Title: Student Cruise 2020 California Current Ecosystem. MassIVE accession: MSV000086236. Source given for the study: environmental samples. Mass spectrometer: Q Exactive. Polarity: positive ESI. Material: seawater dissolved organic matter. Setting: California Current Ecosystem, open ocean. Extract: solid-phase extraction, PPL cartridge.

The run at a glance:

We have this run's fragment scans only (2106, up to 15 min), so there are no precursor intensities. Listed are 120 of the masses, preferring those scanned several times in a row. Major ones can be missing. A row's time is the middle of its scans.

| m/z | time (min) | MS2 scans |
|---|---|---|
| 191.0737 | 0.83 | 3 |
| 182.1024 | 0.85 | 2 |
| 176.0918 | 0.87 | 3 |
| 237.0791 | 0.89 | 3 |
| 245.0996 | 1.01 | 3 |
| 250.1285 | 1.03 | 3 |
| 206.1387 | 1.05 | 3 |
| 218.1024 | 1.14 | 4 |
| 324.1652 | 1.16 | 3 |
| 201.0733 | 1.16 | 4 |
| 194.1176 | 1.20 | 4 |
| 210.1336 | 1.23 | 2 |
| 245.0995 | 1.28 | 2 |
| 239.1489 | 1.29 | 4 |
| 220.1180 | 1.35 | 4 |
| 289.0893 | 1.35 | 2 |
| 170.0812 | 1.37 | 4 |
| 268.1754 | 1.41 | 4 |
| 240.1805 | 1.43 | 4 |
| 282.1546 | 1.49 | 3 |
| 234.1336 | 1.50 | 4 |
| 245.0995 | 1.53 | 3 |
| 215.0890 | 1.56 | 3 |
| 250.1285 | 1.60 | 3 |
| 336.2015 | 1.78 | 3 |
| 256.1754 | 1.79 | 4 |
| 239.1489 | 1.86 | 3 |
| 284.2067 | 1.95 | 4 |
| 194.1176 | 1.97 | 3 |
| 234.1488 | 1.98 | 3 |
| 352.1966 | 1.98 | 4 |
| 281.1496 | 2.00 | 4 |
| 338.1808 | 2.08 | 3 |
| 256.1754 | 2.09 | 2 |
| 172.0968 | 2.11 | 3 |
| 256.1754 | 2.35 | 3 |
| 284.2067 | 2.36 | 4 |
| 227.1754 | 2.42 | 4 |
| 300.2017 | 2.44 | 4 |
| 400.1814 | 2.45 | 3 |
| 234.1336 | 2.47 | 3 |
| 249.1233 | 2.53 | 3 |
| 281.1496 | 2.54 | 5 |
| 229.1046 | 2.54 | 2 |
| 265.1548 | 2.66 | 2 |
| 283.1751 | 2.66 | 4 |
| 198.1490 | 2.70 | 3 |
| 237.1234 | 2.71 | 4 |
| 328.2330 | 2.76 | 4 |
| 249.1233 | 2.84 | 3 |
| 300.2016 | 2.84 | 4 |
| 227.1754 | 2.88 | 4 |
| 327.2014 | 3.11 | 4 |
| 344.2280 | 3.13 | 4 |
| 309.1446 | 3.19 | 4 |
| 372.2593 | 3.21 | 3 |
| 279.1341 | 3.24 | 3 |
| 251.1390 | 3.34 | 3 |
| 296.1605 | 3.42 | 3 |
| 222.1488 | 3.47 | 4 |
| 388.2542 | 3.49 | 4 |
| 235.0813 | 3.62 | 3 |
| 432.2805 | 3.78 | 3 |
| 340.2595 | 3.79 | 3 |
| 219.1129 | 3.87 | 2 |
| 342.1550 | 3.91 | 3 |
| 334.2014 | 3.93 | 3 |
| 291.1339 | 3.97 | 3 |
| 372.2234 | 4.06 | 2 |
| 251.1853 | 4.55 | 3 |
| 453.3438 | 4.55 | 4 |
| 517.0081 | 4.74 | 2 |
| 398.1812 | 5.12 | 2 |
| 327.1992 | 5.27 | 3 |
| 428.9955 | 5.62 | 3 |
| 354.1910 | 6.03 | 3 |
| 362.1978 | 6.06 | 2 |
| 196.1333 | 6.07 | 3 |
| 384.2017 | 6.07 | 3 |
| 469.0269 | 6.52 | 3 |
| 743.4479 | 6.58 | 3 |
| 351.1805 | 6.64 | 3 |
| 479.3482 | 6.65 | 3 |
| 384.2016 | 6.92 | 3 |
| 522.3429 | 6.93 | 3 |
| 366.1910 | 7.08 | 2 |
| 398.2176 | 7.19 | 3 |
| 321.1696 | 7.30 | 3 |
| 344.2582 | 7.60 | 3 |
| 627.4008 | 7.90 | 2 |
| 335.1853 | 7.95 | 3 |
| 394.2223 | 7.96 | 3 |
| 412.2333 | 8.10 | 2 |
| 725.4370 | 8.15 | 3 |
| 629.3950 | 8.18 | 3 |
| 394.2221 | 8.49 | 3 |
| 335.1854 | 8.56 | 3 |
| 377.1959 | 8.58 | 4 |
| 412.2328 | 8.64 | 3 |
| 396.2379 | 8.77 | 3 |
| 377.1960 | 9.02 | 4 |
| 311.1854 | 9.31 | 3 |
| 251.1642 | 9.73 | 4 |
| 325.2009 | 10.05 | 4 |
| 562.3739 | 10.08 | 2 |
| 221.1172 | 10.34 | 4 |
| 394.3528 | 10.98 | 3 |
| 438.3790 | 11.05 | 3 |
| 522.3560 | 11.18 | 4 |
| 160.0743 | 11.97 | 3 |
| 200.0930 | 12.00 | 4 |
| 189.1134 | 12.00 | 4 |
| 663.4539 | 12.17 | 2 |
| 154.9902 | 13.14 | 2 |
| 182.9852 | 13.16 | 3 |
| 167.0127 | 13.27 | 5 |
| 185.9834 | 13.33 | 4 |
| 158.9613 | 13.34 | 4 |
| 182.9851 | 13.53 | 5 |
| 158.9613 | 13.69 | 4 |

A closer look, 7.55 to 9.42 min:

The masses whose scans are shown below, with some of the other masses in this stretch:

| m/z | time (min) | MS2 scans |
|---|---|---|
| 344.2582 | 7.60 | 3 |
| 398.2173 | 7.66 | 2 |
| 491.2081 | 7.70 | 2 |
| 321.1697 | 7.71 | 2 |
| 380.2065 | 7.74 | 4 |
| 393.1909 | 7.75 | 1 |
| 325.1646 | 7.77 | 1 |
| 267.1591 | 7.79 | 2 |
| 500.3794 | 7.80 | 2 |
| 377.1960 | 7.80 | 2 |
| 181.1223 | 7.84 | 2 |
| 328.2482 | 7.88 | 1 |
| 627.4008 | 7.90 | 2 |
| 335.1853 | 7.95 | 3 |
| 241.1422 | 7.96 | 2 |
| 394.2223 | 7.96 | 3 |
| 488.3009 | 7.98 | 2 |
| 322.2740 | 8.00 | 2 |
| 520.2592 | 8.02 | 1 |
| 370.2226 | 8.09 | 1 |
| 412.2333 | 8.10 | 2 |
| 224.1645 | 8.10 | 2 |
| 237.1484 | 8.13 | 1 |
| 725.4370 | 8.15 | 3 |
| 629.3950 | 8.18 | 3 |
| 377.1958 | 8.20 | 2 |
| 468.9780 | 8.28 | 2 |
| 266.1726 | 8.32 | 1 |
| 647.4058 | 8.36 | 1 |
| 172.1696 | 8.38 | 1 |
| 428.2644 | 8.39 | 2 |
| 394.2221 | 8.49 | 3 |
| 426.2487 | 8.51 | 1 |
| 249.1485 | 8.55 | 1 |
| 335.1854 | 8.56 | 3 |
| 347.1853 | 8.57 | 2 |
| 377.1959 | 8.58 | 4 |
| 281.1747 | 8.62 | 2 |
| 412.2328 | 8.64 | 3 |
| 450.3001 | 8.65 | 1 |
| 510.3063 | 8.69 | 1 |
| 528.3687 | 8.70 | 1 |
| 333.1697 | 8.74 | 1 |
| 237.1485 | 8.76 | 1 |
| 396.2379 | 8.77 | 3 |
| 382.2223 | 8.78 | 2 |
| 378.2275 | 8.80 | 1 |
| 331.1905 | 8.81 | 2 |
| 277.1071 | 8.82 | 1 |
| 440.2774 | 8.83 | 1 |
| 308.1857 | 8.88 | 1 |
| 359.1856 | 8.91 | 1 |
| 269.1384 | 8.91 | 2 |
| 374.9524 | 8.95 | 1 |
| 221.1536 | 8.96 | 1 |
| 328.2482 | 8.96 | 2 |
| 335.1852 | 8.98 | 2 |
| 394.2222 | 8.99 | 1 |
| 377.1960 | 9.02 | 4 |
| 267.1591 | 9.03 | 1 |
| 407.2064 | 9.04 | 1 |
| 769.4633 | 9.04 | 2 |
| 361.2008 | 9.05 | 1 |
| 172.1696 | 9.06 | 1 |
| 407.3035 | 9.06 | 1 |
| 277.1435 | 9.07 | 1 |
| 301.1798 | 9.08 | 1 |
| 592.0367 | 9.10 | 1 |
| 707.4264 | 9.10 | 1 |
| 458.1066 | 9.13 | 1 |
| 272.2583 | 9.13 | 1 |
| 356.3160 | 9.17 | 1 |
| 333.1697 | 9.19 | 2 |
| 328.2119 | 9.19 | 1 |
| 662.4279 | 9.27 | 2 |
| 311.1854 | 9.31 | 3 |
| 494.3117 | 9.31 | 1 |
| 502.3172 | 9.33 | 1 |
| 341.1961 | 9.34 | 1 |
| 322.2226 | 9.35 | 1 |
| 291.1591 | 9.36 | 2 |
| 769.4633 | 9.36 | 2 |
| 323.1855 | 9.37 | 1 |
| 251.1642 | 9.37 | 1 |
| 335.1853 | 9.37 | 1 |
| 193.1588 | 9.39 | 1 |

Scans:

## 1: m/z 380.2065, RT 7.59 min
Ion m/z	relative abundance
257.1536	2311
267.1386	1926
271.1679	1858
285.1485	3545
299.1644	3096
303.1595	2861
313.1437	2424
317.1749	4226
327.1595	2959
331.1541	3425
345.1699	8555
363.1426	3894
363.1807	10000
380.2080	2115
Ion C20H30NO6+, likely [M+NH4]+ of C20H26O6; structure open.
Assigned peaks:
  m/z 257.1536 C17H21O2+
  m/z 267.1386 C18H19O2+
  m/z 285.1485 C18H21O3+
  m/z 299.1644 C19H23O3+
  m/z 303.1595 C18H23O4+
  m/z 313.1437 C19H21O4+
  m/z 317.1749 C19H25O4+
  m/z 327.1595 C20H23O4+
  m/z 331.1541 C19H23O5+
  m/z 345.1699 C20H25O5+
  m/z 363.1807 C20H27O6+
  m/z 380.2080 C20H30NO6+ (precursor)

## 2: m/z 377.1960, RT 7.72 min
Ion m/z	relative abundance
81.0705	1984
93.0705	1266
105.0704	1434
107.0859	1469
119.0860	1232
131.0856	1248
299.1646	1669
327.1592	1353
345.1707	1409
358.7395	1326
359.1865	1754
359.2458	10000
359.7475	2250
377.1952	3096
Composition C21H29O6+; not identified further. May be an in-source fragment.
Assigned peaks:
  m/z 81.0705 C6H9+
  m/z 93.0705 C7H9+
  m/z 105.0704 C8H9+
  m/z 107.0859 C8H11+
  m/z 119.0860 C9H11+
  m/z 131.0856 C10H11+
  m/z 299.1646 C19H23O3+
  m/z 327.1592 C20H23O4+
  m/z 345.1707 C20H25O5+
  m/z 359.1865 C21H27O5+
  m/z 377.1952 C21H29O6+ (precursor)

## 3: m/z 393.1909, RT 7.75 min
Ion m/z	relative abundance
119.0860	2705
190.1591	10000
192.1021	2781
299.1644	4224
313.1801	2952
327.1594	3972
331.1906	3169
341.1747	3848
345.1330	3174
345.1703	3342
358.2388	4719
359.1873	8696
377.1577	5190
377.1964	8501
Ion formula probably C21H29O7+.
Assigned peaks:
  m/z 119.0860 C9H11+
  m/z 299.1644 C19H23O3+
  m/z 313.1801 C20H25O3+
  m/z 327.1594 C20H23O4+
  m/z 331.1906 C20H27O4+
  m/z 345.1703 C20H25O5+

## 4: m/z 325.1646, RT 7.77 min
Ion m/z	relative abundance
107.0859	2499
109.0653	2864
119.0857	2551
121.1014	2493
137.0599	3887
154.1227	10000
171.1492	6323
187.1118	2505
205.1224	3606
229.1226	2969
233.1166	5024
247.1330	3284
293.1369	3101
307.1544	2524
Ion C17H25O6+, likely [M+H]+ of C17H24O6; structure open.
Assigned peaks:
  m/z 107.0859 C8H11+
  m/z 109.0653 C7H9O+
  m/z 119.0857 C9H11+
  m/z 121.1014 C9H13+
  m/z 137.0599 C8H9O2+
  m/z 187.1118 C13H15O+
  m/z 205.1224 C13H17O2+
  m/z 229.1226 C15H17O2+
  m/z 247.1330 C15H19O3+
  m/z 307.1544 C17H23O5+

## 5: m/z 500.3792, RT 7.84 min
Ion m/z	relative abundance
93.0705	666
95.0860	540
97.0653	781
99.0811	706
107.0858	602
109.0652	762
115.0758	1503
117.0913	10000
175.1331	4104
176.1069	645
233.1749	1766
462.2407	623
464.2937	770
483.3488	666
Likely PPG (8), CC(O)COC(C)COC(C)COC(C)COC(C)COC(C)COC(C)COC(C)CO or a close isomer (C24H50O9, [M+NH4]+). Class: Organooxygen compounds.
Assigned peaks:
  m/z 93.0705 C7H9+
  m/z 95.0860 C7H11+
  m/z 97.0653 C6H9O+
  m/z 99.0811 C6H11O+
  m/z 107.0858 C8H11+
  m/z 109.0652 C7H9O+
  m/z 115.0758 C6H11O2+
  m/z 117.0913 C6H13O2+
  m/z 175.1331 C9H19O3+
  m/z 176.1069 C11H14NO+
  m/z 233.1749 C12H25O4+
Candidates for C24H50O9 [M+NH4]+, with the chance of each:
  0.22 PPG (8), CC(O)COC(C)COC(C)COC(C)COC(C)COC(C)COC(C)COC(C)CO
  0.78 not listed

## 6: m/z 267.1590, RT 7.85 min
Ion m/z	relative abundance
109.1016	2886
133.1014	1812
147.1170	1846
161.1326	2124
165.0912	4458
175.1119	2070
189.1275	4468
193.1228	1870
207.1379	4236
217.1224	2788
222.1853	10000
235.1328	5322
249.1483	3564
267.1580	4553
Composition C15H23O4+; not identified further.
Assigned peaks:
  m/z 109.1016 C8H13+
  m/z 147.1170 C11H15+
  m/z 161.1326 C12H17+
  m/z 165.0912 C10H13O2+
  m/z 175.1119 C12H15O+
  m/z 189.1275 C13H17O+
  m/z 193.1228 C12H17O2+
  m/z 207.1379 C13H19O2+
  m/z 217.1224 C14H17O2+
  m/z 235.1328 C14H19O3+
  m/z 249.1483 C15H21O3+
  m/z 267.1580 C15H23O4+ (precursor)

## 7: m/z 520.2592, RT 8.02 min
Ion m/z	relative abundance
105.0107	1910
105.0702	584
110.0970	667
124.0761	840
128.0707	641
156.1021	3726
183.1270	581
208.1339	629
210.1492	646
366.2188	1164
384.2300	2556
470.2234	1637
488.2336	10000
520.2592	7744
Ion formula probably C26H44Cl2NO5+.
Assigned peaks:
  m/z 105.0107 C4H6ClO+
  m/z 105.0702 C8H9+
  m/z 110.0970 C7H12N+
  m/z 124.0761 C7H10NO+
  m/z 128.0707 C6H10NO2+
  m/z 156.1021 C8H14NO2+
  m/z 208.1339 C12H18NO2+
  m/z 210.1492 C12H20NO2+
  m/z 384.2300 C21H35ClNO3+
  m/z 470.2234 C25H38Cl2NO3+
  m/z 488.2336 C25H40Cl2NO4+
  m/z 520.2592 C26H44Cl2NO5+ (precursor)

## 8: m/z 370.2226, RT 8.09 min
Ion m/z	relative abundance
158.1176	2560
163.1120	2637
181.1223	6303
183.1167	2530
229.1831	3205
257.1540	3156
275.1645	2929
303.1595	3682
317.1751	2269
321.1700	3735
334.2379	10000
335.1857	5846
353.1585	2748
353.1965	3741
Composition C19H32NO6+; not identified further.
Assigned peaks:
  m/z 158.1176 C8H16NO2+
  m/z 163.1120 C11H15O+
  m/z 181.1223 C11H17O2+
  m/z 183.1167 C14H15+
  m/z 229.1831 C16H23N+•
  m/z 257.1540 C17H21O2+
  m/z 275.1645 C17H23O3+
  m/z 303.1595 C18H23O4+
  m/z 317.1751 C19H25O4+
  m/z 321.1700 C18H25O5+
  m/z 335.1857 C19H27O5+
  m/z 353.1965 C19H29O6+

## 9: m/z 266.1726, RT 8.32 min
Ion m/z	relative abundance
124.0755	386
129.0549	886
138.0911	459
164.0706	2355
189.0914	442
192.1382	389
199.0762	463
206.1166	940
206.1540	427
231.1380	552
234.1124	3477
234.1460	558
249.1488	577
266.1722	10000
Composition C13H25NNaO3+; not identified further. Another ion of the same compound would help confirm this.

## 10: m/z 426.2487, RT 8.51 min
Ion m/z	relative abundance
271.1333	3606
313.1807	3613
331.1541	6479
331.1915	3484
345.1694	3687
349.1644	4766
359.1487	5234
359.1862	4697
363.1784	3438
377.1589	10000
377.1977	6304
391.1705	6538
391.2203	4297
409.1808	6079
Ion C22H36NO7+, likely [M+NH4]+ of C22H32O7; structure open.
Assigned peaks:
  m/z 313.1807 C20H25O3+
  m/z 331.1541 C19H23O5+
  m/z 331.1915 C20H27O4+
  m/z 349.1644 C19H25O6+
  m/z 359.1862 C21H27O5+
  m/z 377.1977 C21H29O6+

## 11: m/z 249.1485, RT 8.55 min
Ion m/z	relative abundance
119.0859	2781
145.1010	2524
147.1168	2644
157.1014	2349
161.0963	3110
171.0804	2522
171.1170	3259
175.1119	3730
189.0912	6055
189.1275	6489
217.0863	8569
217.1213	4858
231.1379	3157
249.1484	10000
Composition C15H21O3+; not identified further.
Assigned peaks:
  m/z 119.0859 C9H11+
  m/z 145.1010 C11H13+
  m/z 147.1168 C11H15+
  m/z 157.1014 C12H13+
  m/z 161.0963 C11H13O+
  m/z 171.0804 C12H11O+
  m/z 171.1170 C13H15+
  m/z 175.1119 C12H15O+
  m/z 189.0912 C12H13O2+
  m/z 189.1275 C13H17O+
  m/z 231.1379 C15H19O2+
  m/z 249.1484 C15H21O3+ (precursor)

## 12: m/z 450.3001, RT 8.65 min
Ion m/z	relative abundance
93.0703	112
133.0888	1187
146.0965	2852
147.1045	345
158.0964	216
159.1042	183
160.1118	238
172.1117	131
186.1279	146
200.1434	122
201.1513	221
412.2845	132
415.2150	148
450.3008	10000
Ion formula probably C29H40NO3+.
Assigned peaks:
  m/z 146.0965 C10H12N+
  m/z 147.1045 C10H13N+•
  m/z 158.0964 C11H12N+
  m/z 160.1118 C11H14N+
  m/z 172.1117 C12H14N+
  m/z 186.1279 C13H16N+
  m/z 200.1434 C14H18N+
  m/z 450.3008 C29H40NO3+ (precursor)
Candidates for C29H39NO3 [M+H]+, with the chance of each:
  0.13 Onapristone, CN(C)c1ccc(C2CC3(C)C(CCC3(O)CCCO)C3CCC4=CC(=O)CCC4=C23)cc1
  0.87 not listed

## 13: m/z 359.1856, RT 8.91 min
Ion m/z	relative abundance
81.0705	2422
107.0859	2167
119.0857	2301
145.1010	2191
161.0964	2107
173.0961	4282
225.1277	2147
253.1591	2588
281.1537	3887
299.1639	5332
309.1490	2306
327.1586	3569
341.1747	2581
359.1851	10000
Composition C21H27O5+; not identified further.
Assigned peaks:
  m/z 81.0705 C6H9+
  m/z 107.0859 C8H11+
  m/z 119.0857 C9H11+
  m/z 145.1010 C11H13+
  m/z 161.0964 C11H13O+
  m/z 173.0961 C12H13O+
  m/z 225.1277 C16H17O+
  m/z 253.1591 C18H21O+
  m/z 281.1537 C19H21O2+
  m/z 309.1490 C20H21O3+
  m/z 341.1747 C21H25O4+
  m/z 359.1851 C21H27O5+ (precursor)
Candidates, with the chance of each:
  0.06 picrasin B, COC1=C(C)C2CC(=O)OC3CC4C(C)CC(O)C(=O)C4(C)C(C1=O)C32C as [M+H-H2O]+
  0.04 C=C(C)C1CCC2=CC(CC(C)=CC(=O)C=C(C)C(=O)C1OC)OC2=O as [M+H]+
  0.90 not listed

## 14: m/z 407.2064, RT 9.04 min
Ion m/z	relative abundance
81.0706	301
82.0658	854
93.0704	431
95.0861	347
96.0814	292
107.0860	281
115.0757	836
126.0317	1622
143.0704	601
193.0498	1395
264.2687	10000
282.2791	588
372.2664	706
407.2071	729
Ion C22H31O7+, likely [M+H]+ of C22H30O7; structure open. Much of the strong signal is not assigned to this ion.

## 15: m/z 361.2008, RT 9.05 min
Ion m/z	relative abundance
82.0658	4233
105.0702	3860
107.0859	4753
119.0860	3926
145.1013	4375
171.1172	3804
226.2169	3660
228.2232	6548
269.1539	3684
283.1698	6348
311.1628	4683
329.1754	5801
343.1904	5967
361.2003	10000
Composition C21H29O5+; not identified further.
Assigned peaks:
  m/z 105.0702 C8H9+
  m/z 107.0859 C8H11+
  m/z 119.0860 C9H11+
  m/z 145.1013 C11H13+
  m/z 171.1172 C13H15+
  m/z 269.1539 C18H21O2+
  m/z 283.1698 C19H23O2+
  m/z 329.1754 C20H25O4+
  m/z 343.1904 C21H27O4+
  m/z 361.2003 C21H29O5+ (precursor)

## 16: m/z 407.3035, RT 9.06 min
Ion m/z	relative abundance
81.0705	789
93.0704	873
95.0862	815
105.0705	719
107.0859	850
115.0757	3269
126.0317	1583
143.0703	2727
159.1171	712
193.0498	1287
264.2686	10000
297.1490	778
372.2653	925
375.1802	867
Ion formula probably C20H44N2O4P+. Another ion of the same compound would help confirm this.
Assigned peaks:
  m/z 81.0705 C6H9+
  m/z 93.0704 C7H9+
  m/z 95.0862 C7H11+
  m/z 105.0705 C8H9+
  m/z 107.0859 C8H11+
  m/z 126.0317 C2H9NO3P+
  m/z 159.1171 C12H15+
  m/z 264.2686 C18H34N+

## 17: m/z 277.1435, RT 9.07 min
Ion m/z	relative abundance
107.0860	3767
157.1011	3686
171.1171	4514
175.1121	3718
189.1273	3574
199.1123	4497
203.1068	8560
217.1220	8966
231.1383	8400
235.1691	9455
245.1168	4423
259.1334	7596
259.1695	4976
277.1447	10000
Composition C16H21O4+; not identified further.
Assigned peaks:
  m/z 107.0860 C8H11+
  m/z 157.1011 C12H13+
  m/z 171.1171 C13H15+
  m/z 175.1121 C12H15O+
  m/z 189.1273 C13H17O+
  m/z 199.1123 C14H15O+
  m/z 203.1068 C13H15O2+
  m/z 217.1220 C14H17O2+
  m/z 231.1383 C15H19O2+
  m/z 259.1334 C16H19O3+
  m/z 277.1447 C16H21O4+ (precursor)

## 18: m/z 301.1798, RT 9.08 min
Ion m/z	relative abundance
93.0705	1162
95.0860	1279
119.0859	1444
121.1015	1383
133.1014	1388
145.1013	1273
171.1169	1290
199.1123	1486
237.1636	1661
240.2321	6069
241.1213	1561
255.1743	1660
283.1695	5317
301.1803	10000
Composition C19H25O3+; not identified further.
Assigned peaks:
  m/z 93.0705 C7H9+
  m/z 95.0860 C7H11+
  m/z 119.0859 C9H11+
  m/z 121.1015 C9H13+
  m/z 145.1013 C11H13+
  m/z 171.1169 C13H15+
  m/z 199.1123 C14H15O+
  m/z 237.1636 C18H21+
  m/z 255.1743 C18H23O+
  m/z 283.1695 C19H23O2+
  m/z 301.1803 C19H25O3+ (precursor)

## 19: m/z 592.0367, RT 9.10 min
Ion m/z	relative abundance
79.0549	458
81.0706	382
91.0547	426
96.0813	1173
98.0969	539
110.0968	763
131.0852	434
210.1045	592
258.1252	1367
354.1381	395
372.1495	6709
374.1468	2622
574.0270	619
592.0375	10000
Fragments with one fitting formula: 110.0968 C7H12N+, 98.0969 C6H12N+, 96.0813 C6H10N+, 91.0547 C7H7+, 79.0549 C6H7+. No confident formula. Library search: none.

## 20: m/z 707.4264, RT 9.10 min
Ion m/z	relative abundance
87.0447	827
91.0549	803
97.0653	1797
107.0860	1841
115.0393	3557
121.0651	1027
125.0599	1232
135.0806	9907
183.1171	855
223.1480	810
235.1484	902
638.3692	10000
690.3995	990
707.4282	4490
Ranked ion formulas (unconfirmed): C41H59N2O8+ 0.63; C33H63N4O10S+ 0.14. Assuming C41H59N2O8+: fragment formulas: 638.3692 C37H52NO8+, 235.1484 C18H19+, 223.1480 C17H19+, 183.1171 C14H15+, 135.0806 C9H11O+, 125.0599 C7H9O2+, 121.0651 C8H9O+, 115.0393 C5H7O3+, 107.0860 C8H11+, 97.0653 C6H9O+, 91.0549 C7H7+, 87.0447 C4H7O2+. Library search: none.

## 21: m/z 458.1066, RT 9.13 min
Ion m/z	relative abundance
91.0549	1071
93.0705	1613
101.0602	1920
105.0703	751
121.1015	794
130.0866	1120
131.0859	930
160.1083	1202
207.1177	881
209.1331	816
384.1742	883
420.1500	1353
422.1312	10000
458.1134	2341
Precursor loses HCl to 422.1312. Fragments with one fitting formula: 160.1083 C6H14N3O2+, 131.0859 C10H11+, 130.0866 C6H12NO2+, 121.1015 C9H13+, 105.0703 C8H9+, 101.0602 C5H9O2+, 93.0705 C7H9+, 91.0549 C7H7+. No confident formula. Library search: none.

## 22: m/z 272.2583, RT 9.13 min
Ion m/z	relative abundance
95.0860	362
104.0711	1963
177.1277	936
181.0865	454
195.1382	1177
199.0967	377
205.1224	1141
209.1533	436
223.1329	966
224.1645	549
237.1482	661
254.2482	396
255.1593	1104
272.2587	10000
Ion C16H34NO2+, likely [M+H]+ of C16H33NO2; structure open.

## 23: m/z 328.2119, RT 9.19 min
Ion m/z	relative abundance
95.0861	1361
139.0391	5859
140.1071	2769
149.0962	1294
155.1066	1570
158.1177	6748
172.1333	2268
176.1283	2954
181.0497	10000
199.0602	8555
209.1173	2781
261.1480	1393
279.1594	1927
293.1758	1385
Composition C17H30NO5+; not identified further. A better scan would help confirm this.
Assigned peaks:
  m/z 95.0861 C7H11+
  m/z 139.0391 C7H7O3+
  m/z 140.1071 C8H14NO+
  m/z 149.0962 C10H13O+
  m/z 155.1066 C9H15O2+
  m/z 158.1177 C8H16NO2+
  m/z 172.1333 C9H18NO2+
  m/z 176.1283 C8H18NO3+
  m/z 199.0602 C9H11O5+
  m/z 209.1173 C12H17O3+
  m/z 279.1594 C16H23O4+
  m/z 293.1758 C17H25O4+
Candidates for C17H26O5 [M+NH4]+, with the chance of each:
  0.21 Botrydial, CC(=O)OC1CC(C)C(C=O)C2(O)C1C(C)(C)CC2(C)C=O
  0.05 CC(=O)OC1C(C2(C)CO2)CCC2(C)C(=O)CCC(C)(O)C12
  0.04 CC(=O)OC1CCC2(C)C3C(=O)OCC3C(O)CC2C1(C)C
  0.03 10-Oxo-dihydrobotrydial, CC(=O)OC1CC(C)C2C(=O)OCC3(C)CC(C)(C)C1C23O
  0.67 not listed

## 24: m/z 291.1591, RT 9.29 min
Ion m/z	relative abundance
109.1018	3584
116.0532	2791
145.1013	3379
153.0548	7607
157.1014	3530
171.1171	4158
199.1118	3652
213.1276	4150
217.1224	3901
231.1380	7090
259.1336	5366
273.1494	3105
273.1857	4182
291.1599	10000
Composition C17H23O4+; not identified further.
Assigned peaks:
  m/z 109.1018 C8H13+
  m/z 145.1013 C11H13+
  m/z 153.0548 C8H9O3+
  m/z 157.1014 C12H13+
  m/z 171.1171 C13H15+
  m/z 199.1118 C14H15O+
  m/z 213.1276 C15H17O+
  m/z 217.1224 C14H17O2+
  m/z 231.1380 C15H19O2+
  m/z 259.1336 C16H19O3+
  m/z 273.1494 C17H21O3+
  m/z 291.1599 C17H23O4+ (precursor)

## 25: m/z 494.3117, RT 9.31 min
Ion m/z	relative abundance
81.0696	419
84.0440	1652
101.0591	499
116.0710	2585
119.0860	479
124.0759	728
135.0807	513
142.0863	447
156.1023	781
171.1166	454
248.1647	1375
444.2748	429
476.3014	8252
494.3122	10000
Composition C27H44NO7+; not identified further.
Assigned peaks:
  m/z 81.0696 C6H9+
  m/z 84.0440 C4H6NO+
  m/z 101.0591 C5H9O2+
  m/z 116.0710 C5H10NO2+
  m/z 119.0860 C9H11+
  m/z 124.0759 C7H10NO+
  m/z 135.0807 C9H11O+
  m/z 142.0863 C7H12NO2+
  m/z 156.1023 C8H14NO2+
  m/z 171.1166 C13H15+
  m/z 248.1647 C15H22NO2+
  m/z 444.2748 C26H38NO5+
  m/z 476.3014 C27H42NO6+
  m/z 494.3122 C27H44NO7+ (precursor)

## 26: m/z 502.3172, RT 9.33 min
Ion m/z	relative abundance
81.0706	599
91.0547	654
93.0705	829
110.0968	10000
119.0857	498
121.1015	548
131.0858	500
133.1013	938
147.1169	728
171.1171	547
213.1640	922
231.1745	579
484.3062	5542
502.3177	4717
Composition C29H44NO6+; not identified further.
Assigned peaks:
  m/z 81.0706 C6H9+
  m/z 91.0547 C7H7+
  m/z 93.0705 C7H9+
  m/z 110.0968 C7H12N+
  m/z 119.0857 C9H11+
  m/z 121.1015 C9H13+
  m/z 131.0858 C10H11+
  m/z 147.1169 C11H15+
  m/z 171.1171 C13H15+
  m/z 213.1640 C16H21+
  m/z 231.1745 C16H23O+
  m/z 484.3062 C29H42NO5+
  m/z 502.3177 C29H44NO6+ (precursor)

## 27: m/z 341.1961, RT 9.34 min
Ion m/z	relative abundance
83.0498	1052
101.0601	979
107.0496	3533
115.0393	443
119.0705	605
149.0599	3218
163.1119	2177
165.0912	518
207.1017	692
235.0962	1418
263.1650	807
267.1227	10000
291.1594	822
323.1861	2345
Composition C18H29O6+; not identified further.
Assigned peaks:
  m/z 83.0498 C5H7O+
  m/z 101.0601 C5H9O2+
  m/z 107.0496 C7H7O+
  m/z 115.0393 C5H7O3+
  m/z 119.0705 C5H11O3+
  m/z 149.0599 C9H9O2+
  m/z 163.1119 C11H15O+
  m/z 165.0912 C10H13O2+
  m/z 207.1017 C12H15O3+
  m/z 263.1650 C16H23O3+
  m/z 267.1227 C14H19O5+
  m/z 291.1594 C17H23O4+
  m/z 323.1861 C18H27O5+

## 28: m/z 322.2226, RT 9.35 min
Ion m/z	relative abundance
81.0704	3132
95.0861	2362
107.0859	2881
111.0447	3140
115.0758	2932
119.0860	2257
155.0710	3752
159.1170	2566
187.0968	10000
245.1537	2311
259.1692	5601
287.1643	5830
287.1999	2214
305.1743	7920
Ion C15H32NO6+, likely [M+NH4]+ of C15H28O6; structure open.
Assigned peaks:
  m/z 81.0704 C6H9+
  m/z 95.0861 C7H11+
  m/z 107.0859 C8H11+
  m/z 111.0447 C6H7O2+
  m/z 115.0758 C6H11O2+
  m/z 119.0860 C9H11+
  m/z 155.0710 C8H11O3+
  m/z 159.1170 C12H15+

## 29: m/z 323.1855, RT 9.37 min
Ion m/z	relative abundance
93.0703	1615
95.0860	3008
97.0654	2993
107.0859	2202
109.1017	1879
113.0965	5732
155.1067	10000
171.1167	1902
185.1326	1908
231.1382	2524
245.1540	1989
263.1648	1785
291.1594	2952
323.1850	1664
Composition C18H27O5+; not identified further.
Assigned peaks:
  m/z 93.0703 C7H9+
  m/z 95.0860 C7H11+
  m/z 97.0654 C6H9O+
  m/z 107.0859 C8H11+
  m/z 109.1017 C8H13+
  m/z 113.0965 C7H13O+
  m/z 155.1067 C9H15O2+
  m/z 171.1167 C13H15+
  m/z 185.1326 C14H17+
  m/z 231.1382 C15H19O2+
  m/z 245.1540 C16H21O2+
  m/z 263.1648 C16H23O3+
  m/z 291.1594 C17H23O4+
  m/z 323.1850 C18H27O5+ (precursor)

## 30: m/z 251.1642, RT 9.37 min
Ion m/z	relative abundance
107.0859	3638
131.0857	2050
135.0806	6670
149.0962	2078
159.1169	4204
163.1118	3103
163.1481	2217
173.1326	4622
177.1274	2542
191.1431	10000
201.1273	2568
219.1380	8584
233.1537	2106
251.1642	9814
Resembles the [M+H]+ spectrum of Methyl jasmonate (CCC=CCC1C(=O)CCC1CC(=O)OC, m/z 225.1485); the precursor differs by +C2H2. Likely C15H22O3, observed as [M+H]+. Likely change: C2H2 more (two carbons and a double bond). Treat the relationship as a lead only.
Assigned peaks:
  m/z 107.0859 C8H11+
  m/z 131.0857 C10H11+
  m/z 135.0806 C9H11O+
  m/z 149.0962 C10H13O+
  m/z 159.1169 C12H15+
  m/z 173.1326 C13H17+
  m/z 177.1274 C12H17O+
  m/z 191.1431 C13H19O+
  m/z 201.1273 C14H17O+
  m/z 219.1380 C14H19O2+
  m/z 233.1537 C15H21O2+
  m/z 251.1642 C15H23O3+ (precursor)

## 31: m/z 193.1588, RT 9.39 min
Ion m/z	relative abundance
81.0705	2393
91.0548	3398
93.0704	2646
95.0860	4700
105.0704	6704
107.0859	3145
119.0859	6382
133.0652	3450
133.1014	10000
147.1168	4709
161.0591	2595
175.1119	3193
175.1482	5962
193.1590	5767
Composition C13H21O+; not identified further. May be an in-source fragment.
Assigned peaks:
  m/z 81.0705 C6H9+
  m/z 91.0548 C7H7+
  m/z 93.0704 C7H9+
  m/z 95.0860 C7H11+
  m/z 105.0704 C8H9+
  m/z 107.0859 C8H11+
  m/z 119.0859 C9H11+
  m/z 147.1168 C11H15+
  m/z 175.1482 C13H19+
  m/z 193.1590 C13H21O+ (precursor)

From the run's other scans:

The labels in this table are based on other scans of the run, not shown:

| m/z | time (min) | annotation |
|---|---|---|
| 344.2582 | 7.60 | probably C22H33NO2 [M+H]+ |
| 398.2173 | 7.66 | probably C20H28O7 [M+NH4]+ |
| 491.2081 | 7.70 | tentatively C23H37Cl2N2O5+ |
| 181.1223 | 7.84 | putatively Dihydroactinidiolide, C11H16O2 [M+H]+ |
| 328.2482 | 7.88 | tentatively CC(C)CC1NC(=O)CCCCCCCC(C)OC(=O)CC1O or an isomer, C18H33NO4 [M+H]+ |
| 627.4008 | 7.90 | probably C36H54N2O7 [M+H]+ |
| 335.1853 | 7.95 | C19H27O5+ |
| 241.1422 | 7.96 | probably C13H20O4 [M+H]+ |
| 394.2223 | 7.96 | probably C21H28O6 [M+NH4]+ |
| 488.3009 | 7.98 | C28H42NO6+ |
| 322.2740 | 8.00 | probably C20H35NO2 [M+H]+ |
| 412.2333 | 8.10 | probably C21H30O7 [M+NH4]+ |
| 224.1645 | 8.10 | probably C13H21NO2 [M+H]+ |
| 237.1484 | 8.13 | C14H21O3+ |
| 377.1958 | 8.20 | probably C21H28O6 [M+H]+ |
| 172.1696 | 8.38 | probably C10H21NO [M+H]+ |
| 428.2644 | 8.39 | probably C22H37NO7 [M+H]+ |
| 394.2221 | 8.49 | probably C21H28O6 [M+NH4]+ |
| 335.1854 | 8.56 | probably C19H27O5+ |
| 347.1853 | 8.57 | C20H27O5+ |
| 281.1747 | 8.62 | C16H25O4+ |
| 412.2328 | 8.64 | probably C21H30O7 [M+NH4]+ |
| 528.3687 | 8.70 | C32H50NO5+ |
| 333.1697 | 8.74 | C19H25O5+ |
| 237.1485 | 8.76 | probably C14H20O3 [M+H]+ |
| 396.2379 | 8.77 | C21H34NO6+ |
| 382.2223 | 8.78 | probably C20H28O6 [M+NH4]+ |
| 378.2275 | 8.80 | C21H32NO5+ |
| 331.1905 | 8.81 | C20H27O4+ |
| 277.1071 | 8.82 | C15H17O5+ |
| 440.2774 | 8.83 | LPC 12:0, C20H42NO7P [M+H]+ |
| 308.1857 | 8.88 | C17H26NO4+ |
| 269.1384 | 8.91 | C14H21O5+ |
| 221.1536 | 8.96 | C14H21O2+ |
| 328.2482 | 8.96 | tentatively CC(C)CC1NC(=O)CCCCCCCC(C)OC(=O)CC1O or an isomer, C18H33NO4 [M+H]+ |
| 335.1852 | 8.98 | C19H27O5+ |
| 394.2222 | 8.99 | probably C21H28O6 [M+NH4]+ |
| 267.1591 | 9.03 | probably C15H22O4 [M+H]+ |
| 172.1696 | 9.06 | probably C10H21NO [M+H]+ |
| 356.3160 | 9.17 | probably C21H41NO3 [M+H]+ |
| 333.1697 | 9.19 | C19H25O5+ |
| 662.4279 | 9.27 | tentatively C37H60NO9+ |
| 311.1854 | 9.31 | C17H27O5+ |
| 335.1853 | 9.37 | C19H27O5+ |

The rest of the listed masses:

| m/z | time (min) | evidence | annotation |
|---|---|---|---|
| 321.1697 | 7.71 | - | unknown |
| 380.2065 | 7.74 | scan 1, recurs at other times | probably C20H26O6 [M+NH4]+ (perhaps background, or a peak's tail) |
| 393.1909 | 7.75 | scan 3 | tentatively C21H29O7+ |
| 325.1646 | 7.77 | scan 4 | probably C17H24O6 [M+H]+ |
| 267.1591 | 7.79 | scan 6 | C15H23O4+ |
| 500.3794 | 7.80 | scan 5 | likely PPG (8) or an isomer, C24H50O9 [M+NH4]+, usually a lab contaminant |
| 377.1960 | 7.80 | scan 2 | C21H29O6+ |
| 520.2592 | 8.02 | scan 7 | tentatively C26H44Cl2NO5+ |
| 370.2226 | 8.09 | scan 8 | C19H32NO6+ |
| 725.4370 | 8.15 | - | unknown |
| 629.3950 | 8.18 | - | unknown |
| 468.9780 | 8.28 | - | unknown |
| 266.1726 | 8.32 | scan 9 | probably C13H25NNaO3+ |
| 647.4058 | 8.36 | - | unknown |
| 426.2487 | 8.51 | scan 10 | probably C22H32O7 [M+NH4]+ |
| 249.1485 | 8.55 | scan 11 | C15H21O3+ |
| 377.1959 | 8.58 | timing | probably [M+H-H2O]+ of the molecule that gives 412.2328 (C21H30O7) |
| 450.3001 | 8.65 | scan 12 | tentatively C29H40NO3+ |
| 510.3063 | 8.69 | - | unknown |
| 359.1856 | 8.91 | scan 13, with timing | probably [M+H-H2O]+ of the molecule that gives 394.2222 (C21H28O6) |
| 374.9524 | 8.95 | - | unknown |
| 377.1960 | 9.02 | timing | probably [M+H]+ of the molecule that gives 394.2222 (C21H28O6) |
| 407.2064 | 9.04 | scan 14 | probably C22H30O7 [M+H]+ (the spectrum may be mixed) |
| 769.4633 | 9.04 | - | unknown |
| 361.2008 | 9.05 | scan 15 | C21H29O5+ |
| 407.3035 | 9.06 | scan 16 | tentatively C20H44N2O4P+ |
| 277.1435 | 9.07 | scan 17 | C16H21O4+ |
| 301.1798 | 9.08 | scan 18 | C19H25O3+ |
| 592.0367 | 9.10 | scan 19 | unknown |
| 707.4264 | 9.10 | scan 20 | unknown |
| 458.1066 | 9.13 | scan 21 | unknown |
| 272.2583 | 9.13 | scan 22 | probably C16H33NO2 [M+H]+ |
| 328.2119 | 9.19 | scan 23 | probably C17H30NO5+ |
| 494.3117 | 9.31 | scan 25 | C27H44NO7+ |
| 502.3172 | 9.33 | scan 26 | C29H44NO6+ |
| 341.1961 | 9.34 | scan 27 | C18H29O6+ |
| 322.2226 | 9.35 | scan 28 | probably C15H28O6 [M+NH4]+ |
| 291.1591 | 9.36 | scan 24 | C17H23O4+ |
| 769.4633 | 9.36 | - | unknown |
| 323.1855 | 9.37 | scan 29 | C18H27O5+ |
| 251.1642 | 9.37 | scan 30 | probably C15H22O3 [M+H]+ |
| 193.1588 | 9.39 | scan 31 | C13H21O+ |

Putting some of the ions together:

- At 8.64 min, 2 masses probably come from one molecule, C21H30O7: 412.2328 [M+NH4]+ and 377.1959 [M+H-H2O]+.
- At 8.99 min, 3 masses probably come from one molecule, C21H28O6: 394.2222 [M+NH4]+, 377.1960 [M+H]+ and 359.1856 [M+H-H2O]+.